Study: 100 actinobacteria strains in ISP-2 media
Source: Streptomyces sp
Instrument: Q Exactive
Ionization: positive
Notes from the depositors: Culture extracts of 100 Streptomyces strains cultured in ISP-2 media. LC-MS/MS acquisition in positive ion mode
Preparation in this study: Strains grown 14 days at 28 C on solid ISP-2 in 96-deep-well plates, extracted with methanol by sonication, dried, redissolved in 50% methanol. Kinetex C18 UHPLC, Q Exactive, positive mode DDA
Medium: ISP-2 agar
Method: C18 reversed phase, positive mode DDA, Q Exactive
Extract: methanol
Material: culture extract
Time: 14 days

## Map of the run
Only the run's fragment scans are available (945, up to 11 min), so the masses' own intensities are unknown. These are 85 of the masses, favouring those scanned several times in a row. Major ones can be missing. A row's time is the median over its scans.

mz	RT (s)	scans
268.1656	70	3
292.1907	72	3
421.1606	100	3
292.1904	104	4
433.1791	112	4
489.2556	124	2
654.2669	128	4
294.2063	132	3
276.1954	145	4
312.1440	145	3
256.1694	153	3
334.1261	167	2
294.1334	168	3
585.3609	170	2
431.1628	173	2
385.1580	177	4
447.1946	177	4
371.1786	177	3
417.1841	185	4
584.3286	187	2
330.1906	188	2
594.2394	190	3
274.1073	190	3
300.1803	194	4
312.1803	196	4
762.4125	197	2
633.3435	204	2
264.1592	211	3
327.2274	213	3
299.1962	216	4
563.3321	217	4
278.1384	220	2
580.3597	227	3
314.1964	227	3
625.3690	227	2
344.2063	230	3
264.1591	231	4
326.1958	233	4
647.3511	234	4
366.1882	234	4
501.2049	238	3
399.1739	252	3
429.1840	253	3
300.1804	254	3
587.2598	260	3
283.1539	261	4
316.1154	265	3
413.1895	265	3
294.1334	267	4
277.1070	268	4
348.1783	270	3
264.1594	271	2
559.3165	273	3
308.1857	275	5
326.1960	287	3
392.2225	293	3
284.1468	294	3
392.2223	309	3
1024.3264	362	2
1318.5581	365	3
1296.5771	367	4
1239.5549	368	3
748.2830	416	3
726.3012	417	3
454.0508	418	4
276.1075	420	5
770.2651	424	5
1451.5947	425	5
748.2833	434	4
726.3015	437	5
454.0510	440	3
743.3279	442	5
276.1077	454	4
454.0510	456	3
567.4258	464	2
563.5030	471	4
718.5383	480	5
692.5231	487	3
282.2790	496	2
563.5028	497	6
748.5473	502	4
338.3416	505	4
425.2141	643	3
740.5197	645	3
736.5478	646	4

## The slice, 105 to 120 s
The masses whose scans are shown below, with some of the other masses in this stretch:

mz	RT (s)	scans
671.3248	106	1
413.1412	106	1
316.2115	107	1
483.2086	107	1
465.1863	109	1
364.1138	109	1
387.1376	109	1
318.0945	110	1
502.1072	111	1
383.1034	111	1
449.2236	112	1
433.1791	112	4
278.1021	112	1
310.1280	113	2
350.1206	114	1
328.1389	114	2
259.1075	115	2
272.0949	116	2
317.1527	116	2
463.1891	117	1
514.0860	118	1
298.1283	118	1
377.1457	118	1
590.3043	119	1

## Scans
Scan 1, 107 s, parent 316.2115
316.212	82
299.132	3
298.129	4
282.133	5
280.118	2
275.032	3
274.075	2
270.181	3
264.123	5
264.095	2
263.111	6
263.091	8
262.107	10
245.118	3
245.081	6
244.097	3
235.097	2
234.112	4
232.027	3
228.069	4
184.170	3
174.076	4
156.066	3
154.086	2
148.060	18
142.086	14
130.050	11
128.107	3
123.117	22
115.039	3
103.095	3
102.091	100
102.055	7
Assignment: Best ion formula, uncertain: C16H30NO5+. Estimated probability 0.84.
Ranked candidates for C16H29NO5 [M+H]+:
  CC1(C)CC(OC(=O)CCCC(=O)O)CC(C)(C)N1CCO (in silico) 0.12
  other 0.88
Fragment ions:
  m/z 316.212 C16H30NO5+ (precursor)
  m/z 174.076 C7H12NO4+
  m/z 148.060 C5H10NO4+
  m/z 142.086 C7H12NO2+
  m/z 130.050 C5H8NO3+
  m/z 123.117 C9H15+
  m/z 102.091 C5H12NO+
  m/z 102.055 C4H8NO2+

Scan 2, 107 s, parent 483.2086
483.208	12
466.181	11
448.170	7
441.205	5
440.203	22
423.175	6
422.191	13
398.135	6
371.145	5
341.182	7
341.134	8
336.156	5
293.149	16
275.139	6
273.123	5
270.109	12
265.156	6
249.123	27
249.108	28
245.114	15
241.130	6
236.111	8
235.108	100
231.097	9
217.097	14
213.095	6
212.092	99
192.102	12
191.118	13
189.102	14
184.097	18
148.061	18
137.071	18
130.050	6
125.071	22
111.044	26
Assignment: Neutral losses: NH3 to 466.181, HNCO to 440.203. Formula candidates: C21H31N4O9+ 0.76. If right, neutral C21H30N4O9, [M+H]+. Under C21H31N4O9+: fragments: 466.181 C21H28N3O9+, 448.170 C21H26N3O8+, 440.203 C20H30N3O8+, 423.175 C20H27N2O8+, 422.191 C20H28N3O7+, 398.135 C20H20N3O6+, 371.145 C16H23N2O8+, 341.134 C15H21N2O7+, 336.156 C16H22N3O5+, 293.149 C15H21N2O4+, 275.139 C15H19N2O3+, 273.123 C15H17N2O3+, 270.109 C11H16N3O5+, 265.156 C14H21N2O3+, 249.123 C13H17N2O3+, 249.108 C9H17N2O6+, 245.114 C10H17N2O5+, 241.130 C10H17N4O3+, 235.108 C12H15N2O3+, 231.097 C9H15N2O5+, 217.097 C12H13N2O2+, 212.092 C10H14NO4+, 192.102 C11H14NO2+, 191.118 C11H15N2O+, 189.102 C11H13N2O+, 184.097 C9H14NO3+, 148.061 C5H10NO4+, 137.071 C7H9N2O+, 130.050 C5H8NO3+, 125.071 C6H9N2O+, 111.044 C6H7O2+.

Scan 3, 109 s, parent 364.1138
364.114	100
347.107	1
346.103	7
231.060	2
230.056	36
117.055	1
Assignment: Likely 7,8-Didemethyl-8-hydroxy-5-deazariboflavin, O=c1nc2n(CC(O)C(O)C(O)CO)c3cc(O)ccc3cc-2c(=O)[nH]1 (C16H17N3O7, [M+H]+). Estimated probability 0.81.
Ranked candidates for C16H17N3O7 [M+H]+:
  7,8-Didemethyl-8-hydroxy-5-deazariboflavin, O=c1nc2n(CC(O)C(O)C(O)CO)c3cc(O)ccc3cc-2c(=O)[nH]1 0.81
  other 0.19
Fragment ions:
  m/z 364.114 C16H18N3O7+ (precursor)
  m/z 346.103 C16H16N3O6+ (loss of H2O)
  m/z 230.056 C11H8N3O3+ from *n1c2nc(=O)[nH]c(=O)c-2cc2ccc(O)cc21

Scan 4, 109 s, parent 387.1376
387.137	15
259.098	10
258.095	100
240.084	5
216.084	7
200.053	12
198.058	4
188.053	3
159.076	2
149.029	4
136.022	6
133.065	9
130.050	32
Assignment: Neutral losses: C5H7NO3 to 258.095. Formula candidates: C20H23N2O4S+ 0.76. If right, neutral C20H22N2O4S, [M+H]+. Under C20H23N2O4S+: assigned ions: 258.095 C15H16NOS+, 240.084 C15H14NS+, 216.084 C13H14NS+, 200.053 C12H10NS+, 136.022 C7H6NS+, 133.065 C9H9O+, 130.050 C5H8NO3+.

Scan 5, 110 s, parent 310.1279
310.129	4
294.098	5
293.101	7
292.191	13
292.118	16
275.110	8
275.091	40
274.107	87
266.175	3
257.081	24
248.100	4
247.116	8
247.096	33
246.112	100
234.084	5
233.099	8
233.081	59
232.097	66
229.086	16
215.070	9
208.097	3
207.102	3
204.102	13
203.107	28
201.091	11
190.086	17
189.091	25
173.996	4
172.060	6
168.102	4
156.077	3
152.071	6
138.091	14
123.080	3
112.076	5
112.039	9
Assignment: Ion formula C15H20NO6+; adduct and structure open. Estimated probability 1.00.
Fragment ions:
  m/z 310.129 C15H20NO6+ (precursor)
  m/z 294.098 C14H16NO6+ (loss of CH4)
  m/z 293.101 C15H17O6+ (loss of NH3)
  m/z 292.118 C15H18NO5+ (loss of H2O)
  m/z 275.091 C15H15O5+ (loss of H2O + NH3)
  m/z 274.107 C15H16NO4+ (loss of 2 H2O)
  m/z 257.081 C15H13O4+ (loss of 2 H2O + NH3)
  m/z 247.096 C14H15O4+ (loss of CH5NO2)
  m/z 246.112 C14H16NO3+ (loss of CH2O2 + H2O)
  m/z 233.081 C13H13O4+ (loss of C2H7NO2)
  m/z 232.097 C13H14NO3+ (loss of C2H6O3)
  m/z 229.086 C14H13O3+
  m/z 215.070 C13H11O3+
  m/z 204.102 C12H14NO2+
  m/z 203.107 C13H15O2+
  m/z 201.091 C13H13O2+
  m/z 190.086 C11H12NO2+
  m/z 189.091 C12H13O2+
  m/z 172.060 C7H10NO4+
  m/z 168.102 C9H14NO2+
  m/z 152.071 C8H10NO2+
  m/z 138.091 C8H12NO+
  m/z 112.076 C6H10NO+
  m/z 112.039 C5H6NO2+

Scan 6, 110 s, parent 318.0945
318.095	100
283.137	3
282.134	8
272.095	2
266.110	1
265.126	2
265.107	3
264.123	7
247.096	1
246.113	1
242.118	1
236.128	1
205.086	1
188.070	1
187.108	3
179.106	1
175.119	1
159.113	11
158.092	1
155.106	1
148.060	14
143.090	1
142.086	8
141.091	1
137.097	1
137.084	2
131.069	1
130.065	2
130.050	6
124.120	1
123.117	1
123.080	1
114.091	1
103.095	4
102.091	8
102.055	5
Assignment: C14H17NNaO6+; most likely C14H17NO6 as [M+Na]+. No structure assigned. Another ion of the same compound would help confirm this. Estimated probability 0.89.
Fragment ions:
  m/z 318.095 C14H17NNaO6+ (precursor)
  m/z 265.107 C14H17O5+ (loss of NNaO)
  m/z 247.096 C14H15O4+ (loss of H2NNaO2)
  m/z 205.086 C12H13O3+
  m/z 188.070 C11H10NO2+
  m/z 179.106 C11H15O2+
  m/z 155.106 C9H15O2+
  m/z 148.060 C5H10NO4+
  m/z 142.086 C7H12NO2+
  m/z 141.091 C8H13O2+
  m/z 137.097 C9H13O+
  m/z 137.084 C8H11NO+•
  m/z 130.065 C9H8N+
  m/z 130.050 C5H8NO3+
  m/z 123.117 C9H15+
  m/z 123.080 C8H11O+
  m/z 114.091 C6H12NO+
  m/z 102.091 C5H12NO+
  m/z 102.055 C4H8NO2+

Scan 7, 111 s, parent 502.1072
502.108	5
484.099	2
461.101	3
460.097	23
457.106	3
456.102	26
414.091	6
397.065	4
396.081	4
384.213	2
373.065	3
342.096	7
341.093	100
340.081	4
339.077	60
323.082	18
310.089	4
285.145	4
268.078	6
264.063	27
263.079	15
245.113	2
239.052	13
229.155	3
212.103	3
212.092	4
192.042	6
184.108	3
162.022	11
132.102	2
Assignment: Neutral losses: C2H2O to 460.097, CH2O2 to 456.102. Formula candidates: C26H20N3O6S+ 0.13; C22H20N3O11+ 0.11.

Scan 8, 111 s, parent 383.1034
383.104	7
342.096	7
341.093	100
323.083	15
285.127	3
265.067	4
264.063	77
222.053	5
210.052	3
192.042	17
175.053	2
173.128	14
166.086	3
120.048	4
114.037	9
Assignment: Neutral losses: C2H2O to 341.093, C2H4O2 to 323.083.

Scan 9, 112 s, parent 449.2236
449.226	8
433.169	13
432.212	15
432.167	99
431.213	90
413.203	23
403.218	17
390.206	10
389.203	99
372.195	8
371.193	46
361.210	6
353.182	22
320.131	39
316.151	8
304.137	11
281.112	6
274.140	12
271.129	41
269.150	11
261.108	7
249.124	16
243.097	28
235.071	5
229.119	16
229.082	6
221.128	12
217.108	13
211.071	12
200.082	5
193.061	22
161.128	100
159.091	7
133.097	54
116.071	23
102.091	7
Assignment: C18H33N4O9+; most likely C18H32N4O9 as [M+H]+. No structure assigned. Estimated probability 0.84. Likely class: Fatty Acyls.
Fragment ions:
  m/z 449.226 C18H33N4O9+ (precursor)
  m/z 431.213 C18H31N4O8+ (loss of H2O)
  m/z 413.203 C18H29N4O7+ (loss of 2 H2O)
  m/z 403.218 C17H31N4O7+ (loss of CH2O2)
  m/z 389.203 C16H29N4O7+ (loss of C2H4O2)
  m/z 371.193 C16H27N4O6+ (loss of C2H6O3)
  m/z 320.131 C11H20N4O7+•
  m/z 316.151 C13H22N3O6+
  m/z 304.137 C8H22N3O9+
  m/z 274.140 C11H20N3O5+
  m/z 271.129 C12H19N2O5+
  m/z 269.150 C13H21N2O4+
  m/z 261.108 C10H17N2O6+
  m/z 243.097 C10H15N2O5+
  m/z 235.071 C11H11N2O4+
  m/z 229.119 C10H17N2O4+
  m/z 229.082 C9H13N2O5+
  m/z 221.128 C12H17N2O2+
  m/z 217.108 C11H13N4O+
  m/z 211.071 C9H11N2O4+
  m/z 200.082 C11H10N3O+
  m/z 193.061 C9H9N2O3+
  m/z 161.128 C7H17N2O2+
  m/z 159.091 C10H11N2+
  m/z 133.097 C5H13N2O2+
  m/z 116.071 C5H10NO2+
  m/z 102.091 C5H12NO+

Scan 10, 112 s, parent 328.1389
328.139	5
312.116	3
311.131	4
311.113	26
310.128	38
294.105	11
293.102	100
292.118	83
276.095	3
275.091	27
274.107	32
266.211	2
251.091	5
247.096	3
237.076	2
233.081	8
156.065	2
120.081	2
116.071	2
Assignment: Ion formula C15H22NO7+; adduct and structure open. Estimated probability 1.00.
Fragment ions:
  m/z 328.139 C15H22NO7+ (precursor)
  m/z 311.113 C15H19O7+ (loss of NH3)
  m/z 310.128 C15H20NO6+ (loss of H2O)
  m/z 293.102 C15H17O6+ (loss of H2O + NH3)
  m/z 292.118 C15H18NO5+ (loss of 2 H2O)
  m/z 275.091 C15H15O5+ (loss of 2 H2O + NH3)
  m/z 274.107 C15H16NO4+ (loss of 3 H2O)
  m/z 251.091 C13H15O5+ (loss of C2H7NO2)
  m/z 233.081 C13H13O4+

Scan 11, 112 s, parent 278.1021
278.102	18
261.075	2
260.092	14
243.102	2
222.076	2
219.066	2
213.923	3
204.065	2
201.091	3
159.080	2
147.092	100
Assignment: Ion formula C14H16NO5+; adduct and structure open. This scan alone may not settle the call. Some main peaks are unassigned, so the spectrum may be mixed.

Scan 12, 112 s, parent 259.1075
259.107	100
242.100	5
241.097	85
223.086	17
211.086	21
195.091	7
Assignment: C14H15N2O3+; most likely C14H14N2O3 as [M+H]+. No structure assigned. Estimated probability 1.00. Likely class: Harmala alkaloids.
Fragment ions:
  m/z 259.107 C14H15N2O3+ (precursor)
  m/z 241.097 C14H13N2O2+ (loss of H2O)
  m/z 223.086 C14H11N2O+ (loss of 2 H2O)
  m/z 211.086 C13H11N2O+ (loss of CH4O2)
  m/z 195.091 C13H11N2+ (loss of CH2O2 + H2O)

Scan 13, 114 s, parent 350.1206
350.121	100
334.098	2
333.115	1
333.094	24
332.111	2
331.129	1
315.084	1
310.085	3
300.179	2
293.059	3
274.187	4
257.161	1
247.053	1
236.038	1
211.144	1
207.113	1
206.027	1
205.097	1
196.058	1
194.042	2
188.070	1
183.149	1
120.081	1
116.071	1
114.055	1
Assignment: C15H21NNaO7+; most likely C15H21NO7 as [M+Na]+. No structure assigned. Another ion of the same compound would help confirm this. Estimated probability 0.79.
Fragment ions:
  m/z 350.121 C15H21NNaO7+ (precursor)
  m/z 333.094 C15H18NaO7+ (loss of NH3)
  m/z 332.111 C15H19NNaO6+ (loss of H2O)
  m/z 194.042 C7H9NNaO4+
  m/z 120.081 C8H10N+
  m/z 116.071 C5H10NO2+

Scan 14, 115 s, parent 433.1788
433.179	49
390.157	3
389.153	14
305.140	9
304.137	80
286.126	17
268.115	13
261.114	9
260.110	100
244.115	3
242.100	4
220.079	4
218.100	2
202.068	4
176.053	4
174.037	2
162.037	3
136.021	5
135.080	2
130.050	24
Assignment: Neutral losses: C5H7NO3 to 304.137. Formula candidates: C22H29N2O5S+ 0.69. If right, neutral C22H28N2O5S, [M+H]+. Under C22H29N2O5S+: fragment formulas: 389.153 C20H25N2O4S+, 304.137 C17H22NO2S+, 286.126 C17H20NOS+, 268.115 C17H18NS+, 260.110 C15H18NOS+, 220.079 C12H14NOS+, 202.068 C12H12NS+, 176.053 C10H10NS+, 136.021 C7H6NS+, 130.050 C5H8NO3+.

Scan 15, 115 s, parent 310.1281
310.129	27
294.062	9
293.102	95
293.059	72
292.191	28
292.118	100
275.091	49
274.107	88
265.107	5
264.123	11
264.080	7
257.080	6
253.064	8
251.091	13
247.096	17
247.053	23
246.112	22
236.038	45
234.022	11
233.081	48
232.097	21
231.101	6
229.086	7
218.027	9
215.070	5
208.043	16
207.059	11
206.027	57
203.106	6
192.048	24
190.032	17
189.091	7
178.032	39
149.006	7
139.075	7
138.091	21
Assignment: Ion formula C15H20NO6+; adduct and structure open. Estimated probability 0.99.
Fragment ions:
  m/z 310.129 C15H20NO6+ (precursor)
  m/z 293.102 C15H17O6+ (loss of NH3)
  m/z 292.118 C15H18NO5+ (loss of H2O)
  m/z 275.091 C15H15O5+ (loss of H2O + NH3)
  m/z 274.107 C15H16NO4+ (loss of 2 H2O)
  m/z 265.107 C14H17O5+ (loss of CH3NO)
  m/z 264.123 C14H18NO4+ (loss of CH2O2)
  m/z 257.080 C15H13O4+ (loss of 2 H2O + NH3)
  m/z 251.091 C13H15O5+ (loss of C2H5NO)
  m/z 247.096 C14H15O4+ (loss of CH5NO2)
  m/z 246.112 C14H16NO3+ (loss of CH2O2 + H2O)
  m/z 233.081 C13H13O4+ (loss of C2H7NO2)
  m/z 232.097 C13H14NO3+ (loss of C2H6O3)
  m/z 231.101 C14H15O3+ (loss of CH5NO3)
  m/z 229.086 C14H13O3+
  m/z 215.070 C13H11O3+
  m/z 203.106 C13H15O2+
  m/z 189.091 C12H13O2+
  m/z 139.075 C8H11O2+
  m/z 138.091 C8H12NO+

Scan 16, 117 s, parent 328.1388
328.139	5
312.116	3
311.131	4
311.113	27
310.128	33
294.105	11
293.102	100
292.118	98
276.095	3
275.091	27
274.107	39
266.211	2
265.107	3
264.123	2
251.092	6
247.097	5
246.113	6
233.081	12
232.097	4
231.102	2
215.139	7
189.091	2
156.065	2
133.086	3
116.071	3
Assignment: Comes out with scan 13, and the two masses fit one molecule, C15H21NO7, as [M+Na]+ there and [M+H]+ here. That would make the ion C15H22NO7+.
Fragment ions:
  m/z 328.139 C15H22NO7+ (precursor)
  m/z 311.113 C15H19O7+ (loss of NH3)
  m/z 310.128 C15H20NO6+ (loss of H2O)
  m/z 293.102 C15H17O6+ (loss of H2O + NH3)
  m/z 292.118 C15H18NO5+ (loss of 2 H2O)
  m/z 275.091 C15H15O5+ (loss of 2 H2O + NH3)
  m/z 274.107 C15H16NO4+ (loss of 3 H2O)
  m/z 251.092 C13H15O5+ (loss of C2H7NO2)
  m/z 247.097 C14H15O4+
  m/z 246.113 C14H16NO3+
  m/z 233.081 C13H13O4+
  m/z 232.097 C13H14NO3+

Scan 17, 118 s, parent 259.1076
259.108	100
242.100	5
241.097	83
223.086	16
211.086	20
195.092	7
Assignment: C14H15N2O3+; most likely C14H14N2O3 as [M+H]+. No structure assigned. Estimated probability 1.00. Likely class: Harmala alkaloids.
Fragment ions:
  m/z 259.108 C14H15N2O3+ (precursor)
  m/z 241.097 C14H13N2O2+ (loss of H2O)
  m/z 223.086 C14H11N2O+ (loss of 2 H2O)
  m/z 211.086 C13H11N2O+ (loss of CH4O2)
  m/z 195.092 C13H11N2+ (loss of CH2O2 + H2O)

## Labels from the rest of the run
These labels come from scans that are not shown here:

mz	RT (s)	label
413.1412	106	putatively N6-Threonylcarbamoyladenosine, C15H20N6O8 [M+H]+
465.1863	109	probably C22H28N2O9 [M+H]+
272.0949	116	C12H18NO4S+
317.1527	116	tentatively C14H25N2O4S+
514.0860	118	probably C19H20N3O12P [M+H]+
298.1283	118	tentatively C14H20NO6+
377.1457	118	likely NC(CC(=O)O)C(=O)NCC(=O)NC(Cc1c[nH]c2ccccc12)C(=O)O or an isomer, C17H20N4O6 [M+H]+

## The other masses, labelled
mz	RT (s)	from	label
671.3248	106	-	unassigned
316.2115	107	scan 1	tentatively C16H30NO5+
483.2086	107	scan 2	unassigned
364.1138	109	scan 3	likely 7,8-Didemethyl-8-hydroxy-5-deazariboflavin, C16H17N3O7 [M+H]+
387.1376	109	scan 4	unassigned
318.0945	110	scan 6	probably C14H17NO6 [M+Na]+
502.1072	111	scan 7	unassigned
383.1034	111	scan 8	unassigned
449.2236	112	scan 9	probably C18H32N4O9 [M+H]+
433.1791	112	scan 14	unassigned
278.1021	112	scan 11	probably C14H16NO5+ (the spectrum may be mixed)
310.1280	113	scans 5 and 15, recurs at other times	C15H20NO6+ (perhaps background, or a peak's tail)
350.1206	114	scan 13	probably C15H21NO7 [M+Na]+
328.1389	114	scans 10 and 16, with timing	probably [M+H]+ of the molecule that gives 350.1206 (C15H21NO7)
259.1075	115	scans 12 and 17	probably C14H14N2O3 [M+H]+
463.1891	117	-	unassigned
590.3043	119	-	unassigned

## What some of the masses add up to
- At 114 s, 2 masses probably come from one molecule, C15H21NO7: 350.1206 [M+Na]+ and 328.1389 [M+H]+.